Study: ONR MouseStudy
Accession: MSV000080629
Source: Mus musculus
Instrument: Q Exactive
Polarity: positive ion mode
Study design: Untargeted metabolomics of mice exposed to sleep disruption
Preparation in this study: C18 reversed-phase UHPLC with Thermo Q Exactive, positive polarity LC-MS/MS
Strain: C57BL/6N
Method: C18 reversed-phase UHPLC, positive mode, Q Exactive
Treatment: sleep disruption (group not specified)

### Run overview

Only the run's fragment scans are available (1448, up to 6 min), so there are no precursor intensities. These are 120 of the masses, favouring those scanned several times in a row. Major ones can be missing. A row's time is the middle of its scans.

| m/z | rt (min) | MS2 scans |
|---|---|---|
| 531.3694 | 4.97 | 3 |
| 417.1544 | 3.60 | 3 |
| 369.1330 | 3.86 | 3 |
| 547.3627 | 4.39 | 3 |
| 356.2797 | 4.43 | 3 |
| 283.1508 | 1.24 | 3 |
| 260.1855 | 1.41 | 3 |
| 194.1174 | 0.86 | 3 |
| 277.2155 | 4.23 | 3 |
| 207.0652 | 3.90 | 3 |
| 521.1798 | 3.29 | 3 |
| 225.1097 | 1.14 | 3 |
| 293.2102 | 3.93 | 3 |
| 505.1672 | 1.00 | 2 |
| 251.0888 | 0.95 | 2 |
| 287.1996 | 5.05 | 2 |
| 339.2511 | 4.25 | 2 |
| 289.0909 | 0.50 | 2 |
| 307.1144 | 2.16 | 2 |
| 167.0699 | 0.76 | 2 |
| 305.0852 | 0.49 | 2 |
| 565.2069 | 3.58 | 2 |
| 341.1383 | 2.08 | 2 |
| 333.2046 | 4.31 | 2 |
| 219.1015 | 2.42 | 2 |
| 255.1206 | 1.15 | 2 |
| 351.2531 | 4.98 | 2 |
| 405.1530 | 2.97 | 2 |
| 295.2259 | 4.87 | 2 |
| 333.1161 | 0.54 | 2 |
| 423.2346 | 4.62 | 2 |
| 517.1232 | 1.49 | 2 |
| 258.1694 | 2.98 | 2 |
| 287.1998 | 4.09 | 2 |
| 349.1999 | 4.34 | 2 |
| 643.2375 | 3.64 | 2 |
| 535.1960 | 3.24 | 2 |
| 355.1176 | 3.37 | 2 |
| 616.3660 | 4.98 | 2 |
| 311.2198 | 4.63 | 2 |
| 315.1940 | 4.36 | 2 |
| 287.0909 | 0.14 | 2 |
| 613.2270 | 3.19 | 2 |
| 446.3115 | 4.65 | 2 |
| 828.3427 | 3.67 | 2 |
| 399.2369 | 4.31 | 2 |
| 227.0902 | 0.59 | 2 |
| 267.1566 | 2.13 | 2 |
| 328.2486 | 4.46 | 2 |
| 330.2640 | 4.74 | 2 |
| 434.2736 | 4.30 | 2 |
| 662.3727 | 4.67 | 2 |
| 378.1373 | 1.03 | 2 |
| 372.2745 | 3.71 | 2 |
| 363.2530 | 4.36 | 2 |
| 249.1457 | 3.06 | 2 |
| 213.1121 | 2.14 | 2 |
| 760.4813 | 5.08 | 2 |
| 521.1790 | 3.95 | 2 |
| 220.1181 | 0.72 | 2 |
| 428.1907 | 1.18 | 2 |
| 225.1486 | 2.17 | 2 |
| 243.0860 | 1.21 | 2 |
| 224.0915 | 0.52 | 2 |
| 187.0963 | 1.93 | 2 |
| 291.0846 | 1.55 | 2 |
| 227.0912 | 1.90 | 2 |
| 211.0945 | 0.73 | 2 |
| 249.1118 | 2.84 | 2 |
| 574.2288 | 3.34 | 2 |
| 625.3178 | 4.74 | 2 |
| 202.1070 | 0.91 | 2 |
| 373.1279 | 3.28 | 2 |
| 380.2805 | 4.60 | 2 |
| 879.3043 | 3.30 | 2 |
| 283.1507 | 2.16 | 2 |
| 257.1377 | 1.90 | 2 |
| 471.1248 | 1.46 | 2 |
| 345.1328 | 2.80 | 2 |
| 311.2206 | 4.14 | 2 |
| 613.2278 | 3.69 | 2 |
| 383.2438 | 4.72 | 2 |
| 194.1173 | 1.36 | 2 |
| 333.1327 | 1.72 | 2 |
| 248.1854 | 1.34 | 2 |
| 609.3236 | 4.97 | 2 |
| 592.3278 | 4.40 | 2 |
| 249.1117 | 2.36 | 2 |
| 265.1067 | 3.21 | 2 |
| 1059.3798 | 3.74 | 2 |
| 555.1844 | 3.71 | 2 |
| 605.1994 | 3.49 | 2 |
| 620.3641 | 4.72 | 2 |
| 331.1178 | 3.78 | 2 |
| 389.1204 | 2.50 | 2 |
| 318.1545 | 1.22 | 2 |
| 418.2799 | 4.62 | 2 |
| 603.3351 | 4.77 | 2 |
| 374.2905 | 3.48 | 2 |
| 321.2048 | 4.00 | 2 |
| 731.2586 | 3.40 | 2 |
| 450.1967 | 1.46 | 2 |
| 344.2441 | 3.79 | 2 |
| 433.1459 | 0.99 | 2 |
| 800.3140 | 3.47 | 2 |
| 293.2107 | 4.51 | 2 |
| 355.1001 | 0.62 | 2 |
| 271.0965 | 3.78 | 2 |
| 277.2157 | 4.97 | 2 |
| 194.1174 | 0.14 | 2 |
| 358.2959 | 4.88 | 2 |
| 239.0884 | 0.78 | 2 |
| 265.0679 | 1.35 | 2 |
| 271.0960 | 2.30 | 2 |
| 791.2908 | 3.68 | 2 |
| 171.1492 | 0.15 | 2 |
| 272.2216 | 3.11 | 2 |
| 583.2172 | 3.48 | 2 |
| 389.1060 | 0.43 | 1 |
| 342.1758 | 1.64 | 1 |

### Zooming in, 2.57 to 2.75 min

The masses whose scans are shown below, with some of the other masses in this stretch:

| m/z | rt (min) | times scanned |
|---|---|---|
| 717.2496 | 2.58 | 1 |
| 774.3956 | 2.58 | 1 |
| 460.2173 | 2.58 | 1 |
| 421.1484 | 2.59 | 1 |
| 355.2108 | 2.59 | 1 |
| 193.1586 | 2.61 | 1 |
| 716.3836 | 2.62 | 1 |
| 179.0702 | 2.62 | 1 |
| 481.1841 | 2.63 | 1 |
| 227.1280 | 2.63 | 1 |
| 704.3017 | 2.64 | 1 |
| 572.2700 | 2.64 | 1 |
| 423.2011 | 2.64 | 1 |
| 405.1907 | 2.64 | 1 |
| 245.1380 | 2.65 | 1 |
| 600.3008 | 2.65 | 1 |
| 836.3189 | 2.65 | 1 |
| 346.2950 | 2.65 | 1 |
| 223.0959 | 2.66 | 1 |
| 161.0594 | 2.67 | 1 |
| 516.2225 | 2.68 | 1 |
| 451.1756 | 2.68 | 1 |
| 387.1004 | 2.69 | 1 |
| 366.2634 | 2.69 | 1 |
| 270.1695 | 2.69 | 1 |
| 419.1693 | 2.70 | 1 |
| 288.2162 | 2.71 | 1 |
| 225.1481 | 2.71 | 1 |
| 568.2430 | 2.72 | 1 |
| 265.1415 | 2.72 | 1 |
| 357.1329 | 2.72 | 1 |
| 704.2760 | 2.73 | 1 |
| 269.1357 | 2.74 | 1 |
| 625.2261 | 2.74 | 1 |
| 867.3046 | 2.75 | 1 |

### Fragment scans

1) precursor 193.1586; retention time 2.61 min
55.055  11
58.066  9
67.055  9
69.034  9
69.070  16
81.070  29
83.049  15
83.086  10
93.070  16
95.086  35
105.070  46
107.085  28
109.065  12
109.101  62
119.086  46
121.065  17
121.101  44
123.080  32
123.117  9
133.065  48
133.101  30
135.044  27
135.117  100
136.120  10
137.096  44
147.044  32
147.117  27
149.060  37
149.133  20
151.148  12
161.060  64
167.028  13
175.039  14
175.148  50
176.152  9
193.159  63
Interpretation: The ion is C13H21O+. Confidence 1.00.
Peaks: 55.055 C4H7+; 67.055 C5H7+; 69.034 C4H5O+; 69.070 C5H9+; 81.070 C6H9+; 83.049 C5H7O+; 83.086 C6H11+; 93.070 C7H9+; 95.086 C7H11+; 105.070 C8H9+; 107.085 C8H11+; 109.065 C7H9O+; 109.101 C8H13+; 119.086 C9H11+; 121.065 C8H9O+; 121.101 C9H13+; 123.080 C8H11O+; 123.117 C9H15+; 133.101 C10H13+; 135.117 C10H15+; 137.096 C9H13O+; 147.117 C11H15+; 149.133 C11H17+; 151.148 C11H19+; 175.148 C13H19+; 193.159 C13H21O+ precursor

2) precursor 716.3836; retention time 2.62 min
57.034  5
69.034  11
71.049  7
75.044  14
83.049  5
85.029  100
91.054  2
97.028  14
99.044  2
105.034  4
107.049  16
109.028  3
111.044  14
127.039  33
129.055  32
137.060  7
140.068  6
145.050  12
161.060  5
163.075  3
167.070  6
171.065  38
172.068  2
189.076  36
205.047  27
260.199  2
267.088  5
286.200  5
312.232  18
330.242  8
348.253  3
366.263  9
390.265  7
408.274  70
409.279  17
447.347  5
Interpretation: Best ion formula, uncertain: C35H58NO14+. Confidence 0.58.
Peaks: 57.034 C3H5O+; 69.034 C4H5O+; 71.049 C4H7O+; 75.044 C3H7O2+; 83.049 C5H7O+; 85.029 C4H5O2+; 97.028 C5H5O2+; 105.034 C7H5O+; 107.049 C7H7O+; 111.044 C6H7O2+; 127.039 C6H7O3+; 129.055 C6H9O3+; 145.050 C6H9O4+; 161.060 C10H9O2+; 167.070 C9H11O3+; 171.065 C8H11O4+; 189.076 C8H13O5+; 267.088 C13H15O6+; 286.200 C15H28NO4+; 312.232 C21H30NO+; 330.242 C21H32NO2+; 366.263 C21H36NO4+; 390.265 C23H36NO4+; 408.274 C23H38NO5+; 447.347 C28H47O4+

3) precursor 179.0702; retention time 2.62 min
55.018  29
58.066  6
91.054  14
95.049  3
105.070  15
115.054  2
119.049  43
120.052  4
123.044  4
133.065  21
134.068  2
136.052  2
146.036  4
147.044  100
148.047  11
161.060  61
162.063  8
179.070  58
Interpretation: Coniferyl aldehyde, C10H10O3, [M+H]+, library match (level 2). SMILES COc1cc(C=CC=O)ccc1O. Belongs to Benzenoids > Phenols.
Peaks: 55.018 C3H3O+; 91.054 C7H7+ benzyl/tropylium; 95.049 C6H7O+; 105.070 C8H9+; 115.054 C9H7+; 119.049 C8H7O+; 123.044 C7H7O2+ (piece *c1ccc(O)c(OC)c1); 133.065 C9H9O+; 147.044 C9H7O2+ coumaroyl acylium; 161.060 C10H9O2+; 179.070 C10H11O3+ precursor

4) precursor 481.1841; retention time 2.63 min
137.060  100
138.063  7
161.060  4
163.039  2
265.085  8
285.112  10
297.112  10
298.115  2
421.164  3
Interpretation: Ion C27H29O8+, likely [M+H]+ of C27H28O8; structure open. Confidence 0.78.
Peaks: 265.085 C17H13O3+; 285.112 C17H17O4+; 297.112 C18H17O4+

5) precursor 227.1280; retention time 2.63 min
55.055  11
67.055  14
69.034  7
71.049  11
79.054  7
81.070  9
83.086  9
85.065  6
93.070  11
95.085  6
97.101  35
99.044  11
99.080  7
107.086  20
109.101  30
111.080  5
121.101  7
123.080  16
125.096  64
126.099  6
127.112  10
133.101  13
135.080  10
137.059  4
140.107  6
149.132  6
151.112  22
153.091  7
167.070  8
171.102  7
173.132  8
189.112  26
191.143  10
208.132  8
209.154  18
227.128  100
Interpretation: The ion is C12H19O4+. Possibly formed in the source. Confidence 0.99.
Peaks: 55.055 C4H7+; 67.055 C5H7+; 69.034 C4H5O+; 71.049 C4H7O+; 79.054 C6H7+; 81.070 C6H9+; 83.086 C6H11+; 85.065 C5H9O+; 93.070 C7H9+; 95.085 C7H11+; 97.101 C7H13+; 99.044 C5H7O2+; 99.080 C6H11O+; 107.086 C8H11+; 109.101 C8H13+; 111.080 C7H11O+; 121.101 C9H13+; 123.080 C8H11O+; 125.096 C8H13O+; 127.112 C8H15O+; 133.101 C10H13+; 135.080 C9H11O+; 149.132 C11H17+; 151.112 C10H15O+; 153.091 C9H13O2+; 167.070 C9H11O3+; 171.102 C9H15O3+; 189.112 C9H17O4+; 227.128 C12H19O4+ precursor

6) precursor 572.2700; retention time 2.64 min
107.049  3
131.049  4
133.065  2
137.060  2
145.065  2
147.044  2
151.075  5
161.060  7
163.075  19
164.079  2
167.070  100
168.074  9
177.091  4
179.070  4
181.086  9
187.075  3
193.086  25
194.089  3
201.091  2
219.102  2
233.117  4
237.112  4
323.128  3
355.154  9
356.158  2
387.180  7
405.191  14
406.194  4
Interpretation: [M+NH4]+ of C27H38O12; a weak lead is Ssioriside, COc1cc(CC(CO)C(COC2OCC(O)C(O)C2O)Cc2cc(OC)c(O)c(OC)c2)cc(OC)c1O or something close to it. Confidence 0.69. Class: Lignan glycosides.
Peaks: 131.049 C9H7O+; 151.075 C9H11O2+; 161.060 C10H9O2+; 163.075 C10H11O2+; 167.070 C9H11O3+; 179.070 C10H11O3+; 181.086 C10H13O3+; 193.086 C11H13O3+; 233.117 C14H17O3+; 405.191 C22H29O7+

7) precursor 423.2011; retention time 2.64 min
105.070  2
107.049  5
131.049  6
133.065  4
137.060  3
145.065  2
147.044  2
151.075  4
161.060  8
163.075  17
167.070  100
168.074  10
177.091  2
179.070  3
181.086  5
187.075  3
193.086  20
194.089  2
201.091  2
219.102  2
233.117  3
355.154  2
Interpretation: Tentatively 5,5'-Dimethoxysecoisolariciresinol, COc1cc(CC(CO)C(CO)Cc2cc(OC)c(O)c(OC)c2)cc(OC)c1O (C22H30O8, [M+H]+). Confidence 0.56. Class: Dibenzylbutane lignans.
Peaks: 107.049 C7H7O+; 131.049 C9H7O+; 161.060 C10H9O2+; 163.075 C10H11O2+; 167.070 C9H11O3+; 181.086 C10H13O3+; 193.086 C11H13O3+
Candidates for C22H30O8 [M+H]+, with the chance of each: 5,5'-Dimethoxysecoisolariciresinol, COc1cc(CC(CO)C(CO)Cc2cc(OC)c(O)c(OC)c2)cc(OC)c1O (0.56); COc1cc(CC(O)C(O)CC(O)CCc2cc(OC)c(O)c(OC)c2)ccc1O (0.04); other (0.40)

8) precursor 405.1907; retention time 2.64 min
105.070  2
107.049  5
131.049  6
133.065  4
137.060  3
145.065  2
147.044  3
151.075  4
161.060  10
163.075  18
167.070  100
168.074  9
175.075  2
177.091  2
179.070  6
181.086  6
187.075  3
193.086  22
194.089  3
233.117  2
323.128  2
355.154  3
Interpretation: Appears at about the same time as scan 7, and the two masses fit one molecule, C22H30O8, as [M+H]+ there and [M+H-H2O]+ here. The ion is then C22H29O7+.
Peaks: 107.049 C7H7O+; 131.049 C9H7O+; 151.075 C9H11O2+; 161.060 C10H9O2+; 163.075 C10H11O2+; 167.070 C9H11O3+; 179.070 C10H11O3+; 181.086 C10H13O3+; 193.086 C11H13O3+

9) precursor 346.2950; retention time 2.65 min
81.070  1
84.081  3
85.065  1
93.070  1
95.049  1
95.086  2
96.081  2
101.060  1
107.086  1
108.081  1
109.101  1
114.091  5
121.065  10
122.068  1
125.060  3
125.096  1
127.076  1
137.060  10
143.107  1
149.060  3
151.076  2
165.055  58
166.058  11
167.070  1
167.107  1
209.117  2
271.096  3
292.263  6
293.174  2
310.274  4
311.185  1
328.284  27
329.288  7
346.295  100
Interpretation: Ion C19H40NO4+, likely [M+H]+ of C19H39NO4; structure open.

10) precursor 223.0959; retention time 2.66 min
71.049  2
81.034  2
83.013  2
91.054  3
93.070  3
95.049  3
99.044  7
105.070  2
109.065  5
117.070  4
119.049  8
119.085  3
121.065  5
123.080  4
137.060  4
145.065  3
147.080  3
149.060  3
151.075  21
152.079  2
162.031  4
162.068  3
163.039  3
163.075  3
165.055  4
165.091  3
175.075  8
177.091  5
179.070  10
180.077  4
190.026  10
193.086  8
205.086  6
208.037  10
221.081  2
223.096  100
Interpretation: Ion C12H15O4+, likely [M+H]+ of C12H14O4; structure open. Confidence 0.74.
Peaks: 71.049 C4H7O+; 81.034 C5H5O+; 83.013 C4H3O2+; 91.054 C7H7+; 93.070 C7H9+; 95.049 C6H7O+; 99.044 C5H7O2+; 105.070 C8H9+; 109.065 C7H9O+; 117.070 C9H9+; 119.049 C8H7O+; 119.085 C9H11+; 121.065 C8H9O+; 123.080 C8H11O+; 145.065 C10H9O+; 147.080 C10H11O+; 149.060 C9H9O2+; 151.075 C9H11O2+; 162.031 C9H6O3+•; 162.068 C10H10O2+•; 163.039 C9H7O3+; 163.075 C10H11O2+; 165.055 C9H9O3+; 165.091 C10H13O2+; 175.075 C11H11O2+; 177.091 C11H13O2+; 179.070 C10H11O3+; 180.077 C10H12O3+•; 193.086 C11H13O3+; 205.086 C12H13O3+; 223.096 C12H15O4+ precursor

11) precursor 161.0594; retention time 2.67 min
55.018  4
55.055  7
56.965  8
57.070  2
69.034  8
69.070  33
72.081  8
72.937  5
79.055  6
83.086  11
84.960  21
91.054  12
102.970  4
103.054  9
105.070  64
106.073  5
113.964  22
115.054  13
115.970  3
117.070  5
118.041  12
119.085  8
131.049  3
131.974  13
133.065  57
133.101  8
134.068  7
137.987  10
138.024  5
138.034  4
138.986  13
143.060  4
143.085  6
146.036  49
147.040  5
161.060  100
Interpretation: Tentatively 2-Methoxycinnamic acid, COc1ccccc1C=CC(=O)O (C10H10O3, [M+H-H2O]+). Confidence 0.61. Class: Cinnamic acids and derivatives.
Peaks: 55.018 C3H3O+; 69.034 C4H5O+; 79.055 C6H7+; 91.054 C7H7+; 103.054 C8H7+; 105.070 C8H9+; 115.054 C9H7+; 117.070 C9H9+; 118.041 C8H6O+•; 131.049 C9H7O+; 133.065 C9H9O+; 146.036 C9H6O2+•; 161.060 C10H9O2+ precursor
Candidates for C10H10O3 [M+H-H2O]+, with the chance of each: 2-Methoxycinnamic acid, COc1ccccc1C=CC(=O)O (0.61); Coniferyl aldehyde, COc1cc(C=CC=O)ccc1O (0.08); 2-ethenyl-6-methoxybenzoic acid, C=Cc1cccc(OC)c1C(=O)O (0.03); 3-(methoxymethylidene)-1-benzofuran-2-ol, COC=C1c2ccccc2OC1O (0.03); other (0.25)

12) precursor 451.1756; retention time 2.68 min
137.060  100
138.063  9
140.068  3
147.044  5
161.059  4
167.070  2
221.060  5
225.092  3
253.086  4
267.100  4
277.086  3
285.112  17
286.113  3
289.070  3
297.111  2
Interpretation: Ion C26H27O7+, likely [M+H]+ of C26H26O7; structure open. Confidence 0.85.
Peaks: 147.044 C9H7O2+; 161.059 C10H9O2+; 221.060 C15H9O2+; 253.086 C16H13O3+; 285.112 C17H17O4+
Candidates for C26H26O7 [M+H]+, with the chance of each: COc1cc(C2Oc3cc(OCCO)c4c(c3CC2O)CCc2cc(O)ccc2-4)ccc1O (0.50); other (0.50)

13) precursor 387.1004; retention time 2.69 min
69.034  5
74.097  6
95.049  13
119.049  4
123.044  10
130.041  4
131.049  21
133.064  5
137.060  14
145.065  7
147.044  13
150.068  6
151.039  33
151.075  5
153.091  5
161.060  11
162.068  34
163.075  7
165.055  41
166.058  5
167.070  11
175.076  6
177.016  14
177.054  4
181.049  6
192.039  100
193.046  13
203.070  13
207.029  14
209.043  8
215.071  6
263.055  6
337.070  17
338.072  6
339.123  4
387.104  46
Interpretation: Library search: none. Tentative formulas, best first: C13H20N2NaO10+, score 0.41. Fragments with one fitting formula: 74.097 C4H12N+.

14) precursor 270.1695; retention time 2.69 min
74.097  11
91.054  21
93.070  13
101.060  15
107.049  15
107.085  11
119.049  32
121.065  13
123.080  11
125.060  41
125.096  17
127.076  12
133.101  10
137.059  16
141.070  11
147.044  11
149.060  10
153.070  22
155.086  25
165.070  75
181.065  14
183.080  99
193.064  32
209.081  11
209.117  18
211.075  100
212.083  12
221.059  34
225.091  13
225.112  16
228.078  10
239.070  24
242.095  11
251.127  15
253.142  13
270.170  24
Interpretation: The ion is C14H24NO4+. This scan alone may not settle the call.

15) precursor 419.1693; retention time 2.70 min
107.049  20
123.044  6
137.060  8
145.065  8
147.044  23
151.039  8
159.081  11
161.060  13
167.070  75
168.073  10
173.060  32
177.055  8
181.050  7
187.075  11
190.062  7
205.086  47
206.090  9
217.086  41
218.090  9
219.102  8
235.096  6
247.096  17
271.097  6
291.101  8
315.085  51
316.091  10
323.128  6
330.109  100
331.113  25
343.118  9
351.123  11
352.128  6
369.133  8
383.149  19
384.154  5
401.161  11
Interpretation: [M+H]+ of C22H26O8; probably syringaresinol, COc1cc(C2OCC3C(c4cc(OC)c(O)c(OC)c4)OCC23)cc(OC)c1O or a near isomer. Confidence 0.78.
Peaks: 107.049 C7H7O+; 123.044 C7H7O2+; 145.065 C10H9O+; 147.044 C9H7O2+; 151.039 C8H7O3+; 159.081 C11H11O+; 161.060 C10H9O2+; 167.070 C9H11O3+; 173.060 C11H9O2+; 177.055 C10H9O3+; 181.050 C9H9O4+; 187.075 C12H11O2+; 205.086 C12H13O3+; 217.086 C13H13O3+; 219.102 C13H15O3+; 235.096 C13H15O4+; 247.096 C14H15O4+; 271.097 C16H15O4+; 291.101 C19H15O3+; 315.085 C17H15O6+; 323.128 C20H19O4+; 330.109 C18H18O6+•; 343.118 C19H19O6+; 351.123 C21H19O5+; 369.133 C21H21O6+; 383.149 C22H23O6+; 401.161 C22H25O7+
Candidates for C22H26O8 [M+H]+, with the chance of each: syringaresinol, COc1cc(C2OCC3C(c4cc(OC)c(O)c(OC)c4)OCC23)cc(OC)c1O (0.34); other (0.66)

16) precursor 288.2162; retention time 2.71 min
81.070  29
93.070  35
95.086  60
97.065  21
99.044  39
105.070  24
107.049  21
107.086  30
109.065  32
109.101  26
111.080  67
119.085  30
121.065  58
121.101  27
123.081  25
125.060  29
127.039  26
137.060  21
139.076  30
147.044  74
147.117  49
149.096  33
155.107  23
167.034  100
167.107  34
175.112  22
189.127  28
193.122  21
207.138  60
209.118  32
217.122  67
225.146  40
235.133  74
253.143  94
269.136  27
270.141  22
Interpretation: Best ion formula, uncertain: C15H30NO4+. The call may need more than this one scan. Confidence 0.61.
Peaks: 81.070 C6H9+; 93.070 C7H9+; 95.086 C7H11+; 97.065 C6H9O+; 99.044 C5H7O2+; 105.070 C8H9+; 107.049 C7H7O+; 107.086 C8H11+; 109.065 C7H9O+; 109.101 C8H13+; 111.080 C7H11O+; 119.085 C9H11+; 121.065 C8H9O+; 121.101 C9H13+; 123.081 C8H11O+; 125.060 C7H9O2+; 127.039 C6H7O3+; 139.076 C8H11O2+; 147.117 C11H15+; 149.096 C10H13O+; 155.107 C9H15O2+; 175.112 C12H15O+; 189.127 C13H17O+; 193.122 C12H17O2+; 207.138 C13H19O2+

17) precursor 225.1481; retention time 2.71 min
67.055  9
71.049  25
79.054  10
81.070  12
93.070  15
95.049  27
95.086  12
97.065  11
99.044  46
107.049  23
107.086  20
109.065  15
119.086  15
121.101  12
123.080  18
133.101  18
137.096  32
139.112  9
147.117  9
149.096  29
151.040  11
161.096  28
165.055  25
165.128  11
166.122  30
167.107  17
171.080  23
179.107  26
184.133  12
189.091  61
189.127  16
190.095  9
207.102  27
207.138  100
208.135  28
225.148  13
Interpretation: Ion C13H21O3+, likely [M+H]+ of C13H20O3; structure open. Confidence 0.89.
Peaks: 67.055 C5H7+; 71.049 C4H7O+; 79.054 C6H7+; 81.070 C6H9+; 93.070 C7H9+; 95.049 C6H7O+; 95.086 C7H11+; 97.065 C6H9O+; 99.044 C5H7O2+; 107.049 C7H7O+; 107.086 C8H11+; 109.065 C7H9O+; 119.086 C9H11+; 121.101 C9H13+; 123.080 C8H11O+; 133.101 C10H13+; 137.096 C9H13O+; 139.112 C9H15O+; 147.117 C11H15+; 149.096 C10H13O+; 161.096 C11H13O+; 165.128 C11H17O+; 167.107 C10H15O2+; 179.107 C11H15O2+; 189.127 C13H17O+; 207.138 C13H19O2+; 225.148 C13H21O3+ precursor

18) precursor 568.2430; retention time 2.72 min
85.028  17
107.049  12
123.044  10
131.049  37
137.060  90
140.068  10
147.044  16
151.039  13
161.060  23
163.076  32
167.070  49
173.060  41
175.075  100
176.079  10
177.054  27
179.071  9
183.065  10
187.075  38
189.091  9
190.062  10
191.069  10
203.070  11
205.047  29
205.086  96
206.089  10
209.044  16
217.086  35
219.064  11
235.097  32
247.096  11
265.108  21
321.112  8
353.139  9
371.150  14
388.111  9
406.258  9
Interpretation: [M+NH4]+ of C27H34O12; a weak lead is Isoeucommin A, COc1cc(C2OCC3C(c4cc(OC)c(O)c(OC)c4)OCC23)ccc1OC1OC(CO)C(O)C(O)C1O or something close to it. Confidence 0.52. Class: Lignan glycosides.
Peaks: 85.028 C4H5O2+; 107.049 C7H7O+; 123.044 C7H7O2+; 131.049 C9H7O+; 147.044 C9H7O2+; 151.039 C8H7O3+; 161.060 C10H9O2+; 163.076 C10H11O2+; 167.070 C9H11O3+; 173.060 C11H9O2+; 175.075 C11H11O2+; 177.054 C10H9O3+; 179.071 C10H11O3+; 183.065 C9H11O4+; 187.075 C12H11O2+; 189.091 C12H13O2+; 191.069 C11H11O3+; 203.070 C12H11O3+; 205.086 C12H13O3+; 209.044 C10H9O5+; 217.086 C13H13O3+; 219.064 C12H11O4+; 235.097 C13H15O4+; 247.096 C14H15O4+; 265.108 C14H17O5+; 371.150 C21H23O6+; 406.258 C23H36NO5+
Candidates for C27H34O12 [M+NH4]+, with the chance of each: Isoeucommin A, COc1cc(C2OCC3C(c4cc(OC)c(O)c(OC)c4)OCC23)ccc1OC1OC(CO)C(O)C(O)C1O (0.25); Eucommin A, COc1cc(C2OCC3C(c4cc(OC)c(OC5OC(CO)C(O)C(O)C5O)c(OC)c4)OCC23)ccc1O (0.11); other (0.64)

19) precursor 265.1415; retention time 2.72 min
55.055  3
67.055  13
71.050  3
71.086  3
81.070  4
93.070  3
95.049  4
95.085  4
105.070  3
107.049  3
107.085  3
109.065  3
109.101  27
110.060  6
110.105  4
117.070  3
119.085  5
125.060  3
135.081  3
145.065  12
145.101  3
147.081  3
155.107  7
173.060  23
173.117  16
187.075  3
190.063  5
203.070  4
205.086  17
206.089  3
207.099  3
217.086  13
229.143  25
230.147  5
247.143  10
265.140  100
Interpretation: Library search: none. No formula scored well. Fragments with one fitting formula: 145.101 C11H13+, 119.085 C9H11+, 117.070 C9H9+, 109.101 C8H13+, 109.065 C7H9O+, 107.085 C8H11+, 95.085 C7H11+, 93.070 C7H9+, 81.070 C6H9+, 71.086 C5H11+, 71.050 C4H7O+, 67.055 C5H7+, 55.055 C4H7+.

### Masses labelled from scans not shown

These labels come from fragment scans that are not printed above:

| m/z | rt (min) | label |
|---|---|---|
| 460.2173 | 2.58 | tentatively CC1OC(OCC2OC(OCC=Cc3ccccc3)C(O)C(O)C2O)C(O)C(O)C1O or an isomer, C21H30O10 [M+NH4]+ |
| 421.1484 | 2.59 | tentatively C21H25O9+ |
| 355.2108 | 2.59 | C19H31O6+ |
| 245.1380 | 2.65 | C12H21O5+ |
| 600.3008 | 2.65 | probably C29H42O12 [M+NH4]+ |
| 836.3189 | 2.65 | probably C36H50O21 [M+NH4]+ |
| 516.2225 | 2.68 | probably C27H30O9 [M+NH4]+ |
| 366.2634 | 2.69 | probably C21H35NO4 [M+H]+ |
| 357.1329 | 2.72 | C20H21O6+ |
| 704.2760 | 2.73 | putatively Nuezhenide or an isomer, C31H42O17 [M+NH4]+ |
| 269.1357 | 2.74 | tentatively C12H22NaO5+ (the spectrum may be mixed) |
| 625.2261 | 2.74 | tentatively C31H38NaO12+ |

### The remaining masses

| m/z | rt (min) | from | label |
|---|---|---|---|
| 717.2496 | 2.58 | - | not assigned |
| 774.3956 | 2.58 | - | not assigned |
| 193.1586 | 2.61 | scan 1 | C13H21O+ |
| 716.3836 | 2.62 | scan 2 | tentatively C35H58NO14+ |
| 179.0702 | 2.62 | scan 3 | putatively Coniferyl aldehyde, C10H10O3 [M+H]+ |
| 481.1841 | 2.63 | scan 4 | probably C27H28O8 [M+H]+ |
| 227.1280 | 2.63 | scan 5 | C12H19O4+ |
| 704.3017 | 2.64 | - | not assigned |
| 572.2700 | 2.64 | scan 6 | tentatively Ssioriside or an isomer, C27H38O12 [M+NH4]+ |
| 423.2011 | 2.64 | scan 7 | tentatively 5,5'-Dimethoxysecoisolariciresinol, C22H30O8 [M+H]+ |
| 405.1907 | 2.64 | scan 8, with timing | probably [M+H-H2O]+ of the molecule that gives 423.2011 (tentatively 5,5'-Dimethoxysecoisolariciresinol) |
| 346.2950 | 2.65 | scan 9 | probably C19H39NO4 [M+H]+ |
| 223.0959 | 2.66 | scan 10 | probably C12H14O4 [M+H]+ |
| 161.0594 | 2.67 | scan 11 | tentatively 2-Methoxycinnamic acid, C10H10O3 [M+H-H2O]+ |
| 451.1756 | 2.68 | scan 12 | probably C26H26O7 [M+H]+ |
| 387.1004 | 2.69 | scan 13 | not assigned |
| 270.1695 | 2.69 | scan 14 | probably C14H24NO4+ |
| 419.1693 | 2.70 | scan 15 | likely syringaresinol or an isomer, C22H26O8 [M+H]+, though it lies in a PEG-type series |
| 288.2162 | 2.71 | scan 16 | tentatively C15H30NO4+ |
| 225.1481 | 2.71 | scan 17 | probably C13H20O3 [M+H]+ |
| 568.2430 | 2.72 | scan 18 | tentatively Isoeucommin A or an isomer, C27H34O12 [M+NH4]+ |
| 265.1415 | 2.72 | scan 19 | not assigned |
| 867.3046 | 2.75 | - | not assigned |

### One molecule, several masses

- At 2.64 min, 2 masses probably come from one molecule, tentatively 5,5'-Dimethoxysecoisolariciresinol (C22H30O8): 423.2011 [M+H]+ and 405.1907 [M+H-H2O]+.